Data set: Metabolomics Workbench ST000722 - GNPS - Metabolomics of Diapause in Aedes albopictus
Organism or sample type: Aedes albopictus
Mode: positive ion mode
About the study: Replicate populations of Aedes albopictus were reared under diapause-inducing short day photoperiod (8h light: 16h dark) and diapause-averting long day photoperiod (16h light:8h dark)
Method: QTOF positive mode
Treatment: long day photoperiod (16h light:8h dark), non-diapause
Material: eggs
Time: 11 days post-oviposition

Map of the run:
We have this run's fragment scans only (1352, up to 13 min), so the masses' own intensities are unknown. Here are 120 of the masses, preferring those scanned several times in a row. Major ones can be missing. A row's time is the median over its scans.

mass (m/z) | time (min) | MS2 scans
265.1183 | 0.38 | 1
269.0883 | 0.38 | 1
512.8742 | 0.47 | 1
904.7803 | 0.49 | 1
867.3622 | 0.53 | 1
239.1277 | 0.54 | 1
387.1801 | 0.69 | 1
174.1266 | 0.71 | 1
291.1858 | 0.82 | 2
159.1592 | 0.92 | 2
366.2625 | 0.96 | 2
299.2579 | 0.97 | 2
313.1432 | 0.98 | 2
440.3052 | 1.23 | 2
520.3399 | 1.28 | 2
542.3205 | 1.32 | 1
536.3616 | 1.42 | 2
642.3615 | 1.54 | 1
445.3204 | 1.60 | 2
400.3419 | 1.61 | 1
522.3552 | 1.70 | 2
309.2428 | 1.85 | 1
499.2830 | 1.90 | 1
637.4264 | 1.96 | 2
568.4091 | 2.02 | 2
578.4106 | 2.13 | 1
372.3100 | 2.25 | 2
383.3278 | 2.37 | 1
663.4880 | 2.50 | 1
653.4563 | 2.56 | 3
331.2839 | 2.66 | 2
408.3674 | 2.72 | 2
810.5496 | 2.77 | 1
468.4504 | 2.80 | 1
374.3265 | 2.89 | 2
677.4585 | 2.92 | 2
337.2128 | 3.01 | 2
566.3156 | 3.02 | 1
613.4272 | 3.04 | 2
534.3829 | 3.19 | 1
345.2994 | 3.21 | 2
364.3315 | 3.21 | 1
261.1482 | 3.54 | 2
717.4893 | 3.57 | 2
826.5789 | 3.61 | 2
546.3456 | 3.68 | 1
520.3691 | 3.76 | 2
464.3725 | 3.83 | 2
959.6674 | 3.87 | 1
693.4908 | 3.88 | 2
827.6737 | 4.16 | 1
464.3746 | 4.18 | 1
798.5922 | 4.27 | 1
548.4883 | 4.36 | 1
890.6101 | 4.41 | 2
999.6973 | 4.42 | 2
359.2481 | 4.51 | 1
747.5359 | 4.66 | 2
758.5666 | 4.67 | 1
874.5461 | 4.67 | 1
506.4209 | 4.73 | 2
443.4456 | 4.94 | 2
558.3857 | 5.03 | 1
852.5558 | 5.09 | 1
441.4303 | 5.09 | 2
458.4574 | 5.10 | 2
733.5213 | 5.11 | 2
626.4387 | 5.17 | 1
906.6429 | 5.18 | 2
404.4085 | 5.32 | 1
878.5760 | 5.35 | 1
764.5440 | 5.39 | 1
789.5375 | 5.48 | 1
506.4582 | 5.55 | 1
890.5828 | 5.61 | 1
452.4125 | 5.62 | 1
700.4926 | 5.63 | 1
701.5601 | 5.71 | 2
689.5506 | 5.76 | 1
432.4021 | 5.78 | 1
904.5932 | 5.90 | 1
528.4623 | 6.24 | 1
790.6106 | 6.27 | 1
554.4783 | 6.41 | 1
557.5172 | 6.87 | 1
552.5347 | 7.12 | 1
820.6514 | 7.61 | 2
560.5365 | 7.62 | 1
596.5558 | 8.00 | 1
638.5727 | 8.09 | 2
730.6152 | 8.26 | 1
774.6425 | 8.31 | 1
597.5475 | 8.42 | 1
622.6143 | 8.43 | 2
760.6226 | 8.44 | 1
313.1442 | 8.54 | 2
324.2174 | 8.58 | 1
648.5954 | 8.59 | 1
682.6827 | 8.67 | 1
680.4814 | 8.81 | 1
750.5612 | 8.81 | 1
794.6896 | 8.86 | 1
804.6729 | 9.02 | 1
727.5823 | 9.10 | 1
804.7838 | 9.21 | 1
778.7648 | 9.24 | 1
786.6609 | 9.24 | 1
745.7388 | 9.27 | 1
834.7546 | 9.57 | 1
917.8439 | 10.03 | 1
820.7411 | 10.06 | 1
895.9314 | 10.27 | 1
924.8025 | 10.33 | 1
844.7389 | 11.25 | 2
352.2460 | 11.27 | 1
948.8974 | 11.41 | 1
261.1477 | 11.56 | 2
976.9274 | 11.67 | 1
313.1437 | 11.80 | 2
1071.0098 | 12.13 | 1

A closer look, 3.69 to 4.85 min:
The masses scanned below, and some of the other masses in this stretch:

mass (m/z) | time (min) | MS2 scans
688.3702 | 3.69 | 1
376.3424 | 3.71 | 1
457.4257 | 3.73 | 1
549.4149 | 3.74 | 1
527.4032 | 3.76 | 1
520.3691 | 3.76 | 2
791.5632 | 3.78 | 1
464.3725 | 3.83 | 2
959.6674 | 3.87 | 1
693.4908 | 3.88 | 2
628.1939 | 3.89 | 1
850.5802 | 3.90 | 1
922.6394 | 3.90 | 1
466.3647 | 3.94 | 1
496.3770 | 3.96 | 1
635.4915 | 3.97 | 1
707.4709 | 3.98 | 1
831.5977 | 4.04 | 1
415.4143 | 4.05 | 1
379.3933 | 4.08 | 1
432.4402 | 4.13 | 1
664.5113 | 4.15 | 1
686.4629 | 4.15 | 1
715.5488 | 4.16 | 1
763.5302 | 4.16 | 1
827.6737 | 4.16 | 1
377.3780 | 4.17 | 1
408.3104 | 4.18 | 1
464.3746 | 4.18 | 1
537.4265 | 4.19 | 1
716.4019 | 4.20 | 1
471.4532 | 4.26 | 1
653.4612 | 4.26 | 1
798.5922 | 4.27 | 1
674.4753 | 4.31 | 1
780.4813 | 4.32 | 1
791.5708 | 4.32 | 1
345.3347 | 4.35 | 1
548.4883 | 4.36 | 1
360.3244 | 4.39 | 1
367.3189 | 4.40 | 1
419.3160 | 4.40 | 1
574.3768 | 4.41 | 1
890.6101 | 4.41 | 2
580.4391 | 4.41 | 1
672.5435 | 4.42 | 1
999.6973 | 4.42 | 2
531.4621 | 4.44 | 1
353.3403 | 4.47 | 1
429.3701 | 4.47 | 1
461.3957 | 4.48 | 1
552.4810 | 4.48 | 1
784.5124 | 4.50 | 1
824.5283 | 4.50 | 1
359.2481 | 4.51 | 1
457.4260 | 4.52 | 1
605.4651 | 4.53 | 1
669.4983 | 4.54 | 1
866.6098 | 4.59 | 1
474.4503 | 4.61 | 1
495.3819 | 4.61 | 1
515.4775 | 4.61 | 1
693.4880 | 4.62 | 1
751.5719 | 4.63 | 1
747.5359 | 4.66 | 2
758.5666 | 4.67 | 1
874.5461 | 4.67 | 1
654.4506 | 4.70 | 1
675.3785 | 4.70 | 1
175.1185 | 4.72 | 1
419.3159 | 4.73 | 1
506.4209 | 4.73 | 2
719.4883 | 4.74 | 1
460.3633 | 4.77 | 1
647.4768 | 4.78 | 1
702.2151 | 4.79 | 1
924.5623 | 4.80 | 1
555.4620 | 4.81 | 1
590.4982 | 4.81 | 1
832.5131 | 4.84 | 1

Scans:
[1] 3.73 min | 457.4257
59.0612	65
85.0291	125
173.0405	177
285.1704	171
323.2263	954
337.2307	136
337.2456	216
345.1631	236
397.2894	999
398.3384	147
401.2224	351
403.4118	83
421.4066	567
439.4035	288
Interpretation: Small ions: 85.0291 C4H5O2+, 59.0612 C2H7N2+.

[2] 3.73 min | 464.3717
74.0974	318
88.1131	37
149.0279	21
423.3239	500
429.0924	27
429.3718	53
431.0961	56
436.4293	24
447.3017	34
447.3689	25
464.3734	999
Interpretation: Tentative composition C28H50NO4+. A better scan would help confirm this.

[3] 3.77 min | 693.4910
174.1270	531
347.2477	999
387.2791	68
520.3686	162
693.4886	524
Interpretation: Tentative composition C48H61N4+. (p = 0.71).
Fragment ions: 693.4886 C48H61N4+ precursor | 520.3686 C36H46N3+ (loss of C12H15N) | 387.2791 C27H35N2+ | 347.2477 C24H31N2+ | 174.1270 C12H16N+

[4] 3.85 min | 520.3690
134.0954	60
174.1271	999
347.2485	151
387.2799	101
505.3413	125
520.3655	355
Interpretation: Tentative composition C36H46N3+. (p = 0.69).
Fragment ions: 520.3655 C36H46N3+ precursor | 505.3413 C35H43N3+• | 387.2799 C27H35N2+ (loss of C9H11N) | 347.2485 C24H31N2+ (loss of C12H15N) | 174.1271 C12H16N+ | 134.0954 C9H12N+

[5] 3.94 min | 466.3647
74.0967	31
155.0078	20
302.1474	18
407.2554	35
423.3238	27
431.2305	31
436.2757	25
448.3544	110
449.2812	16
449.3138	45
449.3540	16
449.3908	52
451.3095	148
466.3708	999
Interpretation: Precursor loses H2O to 448.3544. Small ions: 74.0967 C4H12N+.

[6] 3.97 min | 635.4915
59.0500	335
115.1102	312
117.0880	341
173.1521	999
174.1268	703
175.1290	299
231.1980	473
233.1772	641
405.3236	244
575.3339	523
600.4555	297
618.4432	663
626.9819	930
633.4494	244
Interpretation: Precursor loses H2O + NH3 to 600.4555. Small ions: 59.0500 C3H7O+.

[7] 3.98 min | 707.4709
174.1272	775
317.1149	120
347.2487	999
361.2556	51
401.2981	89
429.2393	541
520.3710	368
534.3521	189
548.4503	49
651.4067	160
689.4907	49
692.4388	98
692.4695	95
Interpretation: Precursor loses C4H8 to 651.4067. Small ions: 174.1272 C12H16N+.

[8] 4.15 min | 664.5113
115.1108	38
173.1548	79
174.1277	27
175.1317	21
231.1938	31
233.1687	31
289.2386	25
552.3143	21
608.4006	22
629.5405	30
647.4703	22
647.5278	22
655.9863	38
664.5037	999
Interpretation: Small ions: 174.1277 C12H16N+.

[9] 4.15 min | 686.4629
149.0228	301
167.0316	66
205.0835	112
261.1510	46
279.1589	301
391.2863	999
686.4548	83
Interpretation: Tentative composition C40H64NO8+. Another ion of the same compound would help confirm this. (p = 0.70).
Fragment ions: 686.4548 C40H64NO8+ precursor | 279.1589 C16H23O4+ | 149.0228 C8H5O3+

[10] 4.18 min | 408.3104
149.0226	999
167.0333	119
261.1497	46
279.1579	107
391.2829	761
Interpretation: Likely formula C24H38O4 ([M+NH4]+, ion C24H42NO4+). (p = 0.87).
Fragment ions: 391.2829 C24H39O4+ (loss of NH3) | 279.1579 C16H23O4+ (loss of C8H19N) | 167.0333 C8H7O4+ | 149.0226 C8H5O3+

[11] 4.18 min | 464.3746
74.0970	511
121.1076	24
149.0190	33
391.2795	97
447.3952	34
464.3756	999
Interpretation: Composition C28H50NO4+; not identified further. A better scan would help confirm this. (p = 0.91)

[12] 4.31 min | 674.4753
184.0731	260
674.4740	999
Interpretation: Likely the lipid PC 28:2 (C36H68NO8P, [M+H]+). A better scan would help confirm this. (p = 0.83).
Fragment ions: 674.4740 C36H69NO8P+ precursor | 184.0731 C5H15NO4P+

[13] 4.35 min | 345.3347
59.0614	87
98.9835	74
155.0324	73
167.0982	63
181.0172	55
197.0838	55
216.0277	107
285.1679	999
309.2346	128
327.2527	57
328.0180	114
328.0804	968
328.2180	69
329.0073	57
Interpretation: Small ions: 59.0614 C2H7N2+.

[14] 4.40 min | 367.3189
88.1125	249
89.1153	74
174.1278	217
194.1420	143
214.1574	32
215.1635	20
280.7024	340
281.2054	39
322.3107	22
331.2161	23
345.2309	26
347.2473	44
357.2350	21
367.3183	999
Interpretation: Small ions: 88.1125 C5H14N+.

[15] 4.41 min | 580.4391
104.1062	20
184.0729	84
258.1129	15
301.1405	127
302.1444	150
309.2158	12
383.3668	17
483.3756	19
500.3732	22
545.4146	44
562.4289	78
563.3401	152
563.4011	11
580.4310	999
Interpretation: Precursor loses H2O to 562.4289. Small ions: 104.1062 C5H14NO+.

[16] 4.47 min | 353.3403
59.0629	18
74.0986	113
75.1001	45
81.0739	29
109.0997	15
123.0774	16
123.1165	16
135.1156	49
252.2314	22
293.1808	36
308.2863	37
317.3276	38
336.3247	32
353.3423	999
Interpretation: Small ions: 123.1165 C9H15+.

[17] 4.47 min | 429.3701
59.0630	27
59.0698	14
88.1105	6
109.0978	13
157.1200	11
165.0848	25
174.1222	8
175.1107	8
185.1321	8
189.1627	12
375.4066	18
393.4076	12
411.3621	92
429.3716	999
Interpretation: Candidate ion formulas, none certain: C29H49O2+ 0.57. If C29H49O2+: fragments: 411.3621 C29H47O+, 189.1627 C14H21+, 185.1321 C14H17+, 175.1107 C12H15O+.

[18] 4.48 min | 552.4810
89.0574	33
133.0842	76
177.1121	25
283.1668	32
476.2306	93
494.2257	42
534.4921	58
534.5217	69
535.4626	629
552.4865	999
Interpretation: Tentative composition C30H66NO7+. A better scan would help confirm this.

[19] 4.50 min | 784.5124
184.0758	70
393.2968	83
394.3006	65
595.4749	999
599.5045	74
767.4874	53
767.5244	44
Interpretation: phosphatidylglycerol (or its isomer BMP); PG 36:6; C42H71O10P; [M+NH4]+.
Fragment ions: 767.4874 C42H72O10P+ (loss of NH3) | 599.5045 C39H67O4+ (loss of C3H8NO6P) | 393.2968 C24H41O4+

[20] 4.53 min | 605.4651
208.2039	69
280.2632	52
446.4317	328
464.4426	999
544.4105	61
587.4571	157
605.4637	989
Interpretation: Tentatively the lipid PE-Cer 30:1;O2 (C32H65N2O6P, [M+H]+). (p = 0.65).
Fragment ions: 605.4637 C32H66N2O6P+ precursor | 587.4571 C32H64N2O5P+ (loss of H2O) | 544.4105 C30H59NO5P+ (loss of C2H7NO) | 464.4426 C30H58NO2+ (loss of C2H8NO4P) | 446.4317 C30H56NO+ | 280.2632 C18H34NO+

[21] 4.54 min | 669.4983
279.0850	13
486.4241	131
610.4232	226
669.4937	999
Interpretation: Tentatively the lipid SM 30:1;O2 (C35H71N2O6P, [M+Na]+). (p = 0.53).
Fragment ions: 669.4937 C35H71N2NaO6P+ precursor | 610.4232 C32H62NNaO6P+ (loss of C3H9N)

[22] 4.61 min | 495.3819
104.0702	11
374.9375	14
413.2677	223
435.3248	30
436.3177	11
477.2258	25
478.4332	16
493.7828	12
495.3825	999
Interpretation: Composition C28H56KO4+; not identified further. Another ion of the same compound would help confirm this.

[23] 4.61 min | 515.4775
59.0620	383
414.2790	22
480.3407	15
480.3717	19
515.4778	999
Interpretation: Composition C30H63N2O4+; not identified further. Another ion of the same compound would help confirm this.

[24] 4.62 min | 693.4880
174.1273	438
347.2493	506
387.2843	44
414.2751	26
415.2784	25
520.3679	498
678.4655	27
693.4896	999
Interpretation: Tentative composition C48H61N4+. (p = 0.71).
Fragment ions: 693.4896 C48H61N4+ precursor | 520.3679 C36H46N3+ (loss of C12H15N) | 347.2493 C24H31N2+ | 174.1273 C12H16N+

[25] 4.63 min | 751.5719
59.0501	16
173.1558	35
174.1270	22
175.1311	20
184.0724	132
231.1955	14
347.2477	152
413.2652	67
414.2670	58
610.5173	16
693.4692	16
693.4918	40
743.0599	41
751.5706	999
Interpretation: Small ions: 174.1270 C12H16N+, 59.0501 C3H7O+.

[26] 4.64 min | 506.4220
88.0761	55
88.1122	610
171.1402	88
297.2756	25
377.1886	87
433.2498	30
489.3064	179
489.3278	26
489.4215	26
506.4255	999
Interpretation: Small ions: 88.1122 C5H14N+, 88.0761 C4H10NO+. Candidate ion formulas, none certain: C31H56NO4+ 0.14.

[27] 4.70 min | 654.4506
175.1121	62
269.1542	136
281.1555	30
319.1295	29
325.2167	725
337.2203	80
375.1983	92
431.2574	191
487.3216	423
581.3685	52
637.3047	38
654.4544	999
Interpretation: [M+NH4]+ of C43H56O4; a weak lead is CC(C)(C)c1ccc(O)c(Cc2cc(C(C)(C)C)cc(Cc3cc(C(C)(C)C)cc(Cc4cc(C(C)(C)C)ccc4O)c3O)c2O)c1 or something close to it. (p = 0.50).
Structure candidates for C43H56O4 [M+NH4]+, most likely first: CC(C)(C)c1ccc(O)c(Cc2cc(C(C)(C)C)cc(Cc3cc(C(C)(C)C)cc(Cc4cc(C(C)(C)C)ccc4O)c3O)c2O)c1 28% | CC(C)(C)c1cc(Cc2ccc(O)c(C(C)(C)C)c2)c(O)c(Cc2cc(C(C)(C)C)cc(Cc3ccc(O)c(C(C)(C)C)c3)c2O)c1 6% | CC(C)(C)c1cc(C(c2ccc(O)c(C(C)(C)C)c2)C(C)(c2ccc(O)c(C(C)(C)C)c2)c2ccc(O)c(C(C)(C)C)c2)ccc1O 4% | something else 62%
Fragment ions: 654.4544 C43H60NO4+ precursor | 487.3216 C33H43O3+ (loss of C10H17NO) | 431.2574 C29H35O3+ | 325.2167 C22H29O2+ | 269.1542 C18H21O2+ | 175.1121 C12H15O+

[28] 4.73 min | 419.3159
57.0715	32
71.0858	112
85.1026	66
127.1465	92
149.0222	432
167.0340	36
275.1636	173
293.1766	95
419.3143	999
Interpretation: Likely Diisononyl phthalate, CC(C)CCCCCCOC(=O)c1ccccc1C(=O)OCCCCCCC(C)C or a close isomer (C26H42O4, [M+H]+). (p = 0.76).
Fragment ions: 419.3143 C26H43O4+ precursor | 275.1636 C17H23O3+ (loss of C9H20O) | 167.0340 C8H7O4+ | 149.0222 C8H5O3+ | 71.0858 C5H11+

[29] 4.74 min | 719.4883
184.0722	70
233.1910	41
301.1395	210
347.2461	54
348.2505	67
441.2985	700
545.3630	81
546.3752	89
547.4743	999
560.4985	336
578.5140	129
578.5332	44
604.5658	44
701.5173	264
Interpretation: Likely formula C38H71O10P ([M+H]+, ion C38H72O10P+). (p = 0.77). Class: Glycerophospholipids.
Fragment ions: 547.4743 C35H63O4+ (loss of C3H9O6P) | 545.3630 C29H54O7P+ (loss of C9H18O3) | 441.2985 C21H46O7P+ | 301.1395 C11H26O7P+ | 233.1910 C16H25O+

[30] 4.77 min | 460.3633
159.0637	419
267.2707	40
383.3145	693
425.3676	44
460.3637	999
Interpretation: Tentative composition C25H50NO6+.
Fragment ions: 460.3637 C25H50NO6+ precursor | 383.3145 C23H43O4+ (loss of C2H7NO2)

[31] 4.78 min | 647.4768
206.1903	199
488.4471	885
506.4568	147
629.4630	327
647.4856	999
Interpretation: Precursor loses H2O to 629.4630, C2H8NO4P to 506.4568. Candidate ion formulas, none certain: C41H63N2O4+ 0.32.

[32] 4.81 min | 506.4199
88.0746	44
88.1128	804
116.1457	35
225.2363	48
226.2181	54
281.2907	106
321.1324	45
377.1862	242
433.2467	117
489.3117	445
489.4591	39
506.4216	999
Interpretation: Small ions: 88.1128 C5H14N+, 88.0746 C4H10NO+.

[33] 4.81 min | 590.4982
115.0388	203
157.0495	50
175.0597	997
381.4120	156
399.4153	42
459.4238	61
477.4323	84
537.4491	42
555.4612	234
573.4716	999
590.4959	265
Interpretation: Precursor loses NH3 to 573.4716, H2O + NH3 to 555.4612. Small ions: 115.0388 C5H7O3+.

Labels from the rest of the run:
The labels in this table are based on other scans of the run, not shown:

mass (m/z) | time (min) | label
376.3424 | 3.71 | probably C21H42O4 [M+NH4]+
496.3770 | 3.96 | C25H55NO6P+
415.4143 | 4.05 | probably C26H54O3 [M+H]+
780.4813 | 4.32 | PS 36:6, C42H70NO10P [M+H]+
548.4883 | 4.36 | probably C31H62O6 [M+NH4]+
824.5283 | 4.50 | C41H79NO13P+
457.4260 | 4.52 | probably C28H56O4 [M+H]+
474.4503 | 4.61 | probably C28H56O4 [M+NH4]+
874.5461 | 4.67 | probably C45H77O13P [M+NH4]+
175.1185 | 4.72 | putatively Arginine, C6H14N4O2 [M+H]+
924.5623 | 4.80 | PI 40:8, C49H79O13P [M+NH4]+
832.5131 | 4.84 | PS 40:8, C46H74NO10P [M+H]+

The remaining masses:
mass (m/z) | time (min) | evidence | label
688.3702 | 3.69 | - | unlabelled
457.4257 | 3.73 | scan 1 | unlabelled
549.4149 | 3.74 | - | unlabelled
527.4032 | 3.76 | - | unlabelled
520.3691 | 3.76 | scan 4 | tentatively C36H46N3+
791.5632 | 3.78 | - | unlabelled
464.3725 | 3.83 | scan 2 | tentatively C28H50NO4+
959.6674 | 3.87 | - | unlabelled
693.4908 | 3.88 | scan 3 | tentatively C48H61N4+
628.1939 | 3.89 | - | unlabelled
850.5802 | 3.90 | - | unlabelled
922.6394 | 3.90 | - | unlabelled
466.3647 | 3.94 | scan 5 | unlabelled
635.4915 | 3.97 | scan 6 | unlabelled
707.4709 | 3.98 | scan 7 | unlabelled
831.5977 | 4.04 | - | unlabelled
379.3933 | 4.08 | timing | probably [M+H-2H2O]+ of the molecule that gives 415.4143 (C26H54O3)
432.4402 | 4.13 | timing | probably [M+NH4]+ of the molecule that gives 415.4143 (C26H54O3)
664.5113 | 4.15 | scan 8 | unlabelled
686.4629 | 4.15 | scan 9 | tentatively C40H64NO8+
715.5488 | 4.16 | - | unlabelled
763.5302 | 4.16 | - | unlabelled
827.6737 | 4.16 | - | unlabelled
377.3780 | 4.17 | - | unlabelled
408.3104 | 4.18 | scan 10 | probably C24H38O4 [M+NH4]+
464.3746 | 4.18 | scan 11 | probably C28H50NO4+
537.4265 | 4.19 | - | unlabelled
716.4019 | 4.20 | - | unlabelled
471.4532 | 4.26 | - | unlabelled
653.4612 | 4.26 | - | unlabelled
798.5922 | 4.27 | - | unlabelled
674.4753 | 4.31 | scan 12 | likely PC 28:2, C36H68NO8P [M+H]+
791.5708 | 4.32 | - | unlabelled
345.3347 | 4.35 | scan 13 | unlabelled
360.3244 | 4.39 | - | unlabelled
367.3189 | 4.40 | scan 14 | unlabelled
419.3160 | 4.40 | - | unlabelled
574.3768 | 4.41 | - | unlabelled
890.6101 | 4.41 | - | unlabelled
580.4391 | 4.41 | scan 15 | unlabelled
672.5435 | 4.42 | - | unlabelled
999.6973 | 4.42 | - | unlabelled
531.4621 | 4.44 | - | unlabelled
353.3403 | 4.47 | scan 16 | unlabelled
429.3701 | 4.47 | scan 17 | unlabelled
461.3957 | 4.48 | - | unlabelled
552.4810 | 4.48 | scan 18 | tentatively C30H66NO7+
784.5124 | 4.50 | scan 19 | PG 36:6 or its isomer BMP, C42H71O10P [M+NH4]+
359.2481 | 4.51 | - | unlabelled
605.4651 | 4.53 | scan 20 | tentatively PE-Cer 30:1;O2, C32H65N2O6P [M+H]+
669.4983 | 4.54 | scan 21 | tentatively SM 30:1;O2, C35H71N2O6P [M+Na]+
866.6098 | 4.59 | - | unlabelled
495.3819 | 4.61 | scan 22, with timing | probably [M+K]+ of the molecule that gives 474.4503 (C28H56O4)
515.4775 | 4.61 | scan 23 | probably C30H63N2O4+
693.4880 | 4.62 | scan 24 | tentatively C48H61N4+
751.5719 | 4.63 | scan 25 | unlabelled
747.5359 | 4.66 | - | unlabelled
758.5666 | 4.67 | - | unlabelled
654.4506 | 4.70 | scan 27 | tentatively CC(C)(C)c1ccc(O)c(Cc2cc(C(C)(C)C)cc(Cc3cc(C(C)(C)C)cc(Cc4cc(C(C)(C)C)ccc4O)c3O)c2O)c1 or an isomer, C43H56O4 [M+NH4]+, usually a lab contaminant
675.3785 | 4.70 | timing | probably [M+K]+ of the molecule that gives 654.4506 (C43H56O4), usually a lab contaminant
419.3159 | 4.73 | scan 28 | likely Diisononyl phthalate or an isomer, C26H42O4 [M+H]+, usually a lab contaminant
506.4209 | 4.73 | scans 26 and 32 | unlabelled
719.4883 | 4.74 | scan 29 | probably C38H71O10P [M+H]+
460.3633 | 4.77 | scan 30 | tentatively C25H50NO6+
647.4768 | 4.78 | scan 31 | unlabelled
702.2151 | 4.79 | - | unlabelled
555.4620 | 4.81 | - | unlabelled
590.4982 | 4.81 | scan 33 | unlabelled

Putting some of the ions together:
- At 4.05 min, 3 masses probably come from one molecule, C26H54O3: 415.4143 [M+H]+, 432.4402 [M+NH4]+ and 379.3933 [M+H-2H2O]+.
- At 4.61 min, 2 masses probably come from one molecule, C28H56O4: 474.4503 [M+NH4]+ and 495.3819 [M+K]+.
- At 4.70 min, 2 masses probably come from one molecule, tentatively CC(C)(C)c1ccc(O)c(Cc2cc(C(C)(C)C)cc(Cc3cc(C(C)(C)C)cc(Cc4cc(C(C)(C)C)ccc4O)c3O)c2O)c1 or an isomer (C43H56O4), usually a lab contaminant: 654.4506 [M+NH4]+ and 675.3785 [M+K]+.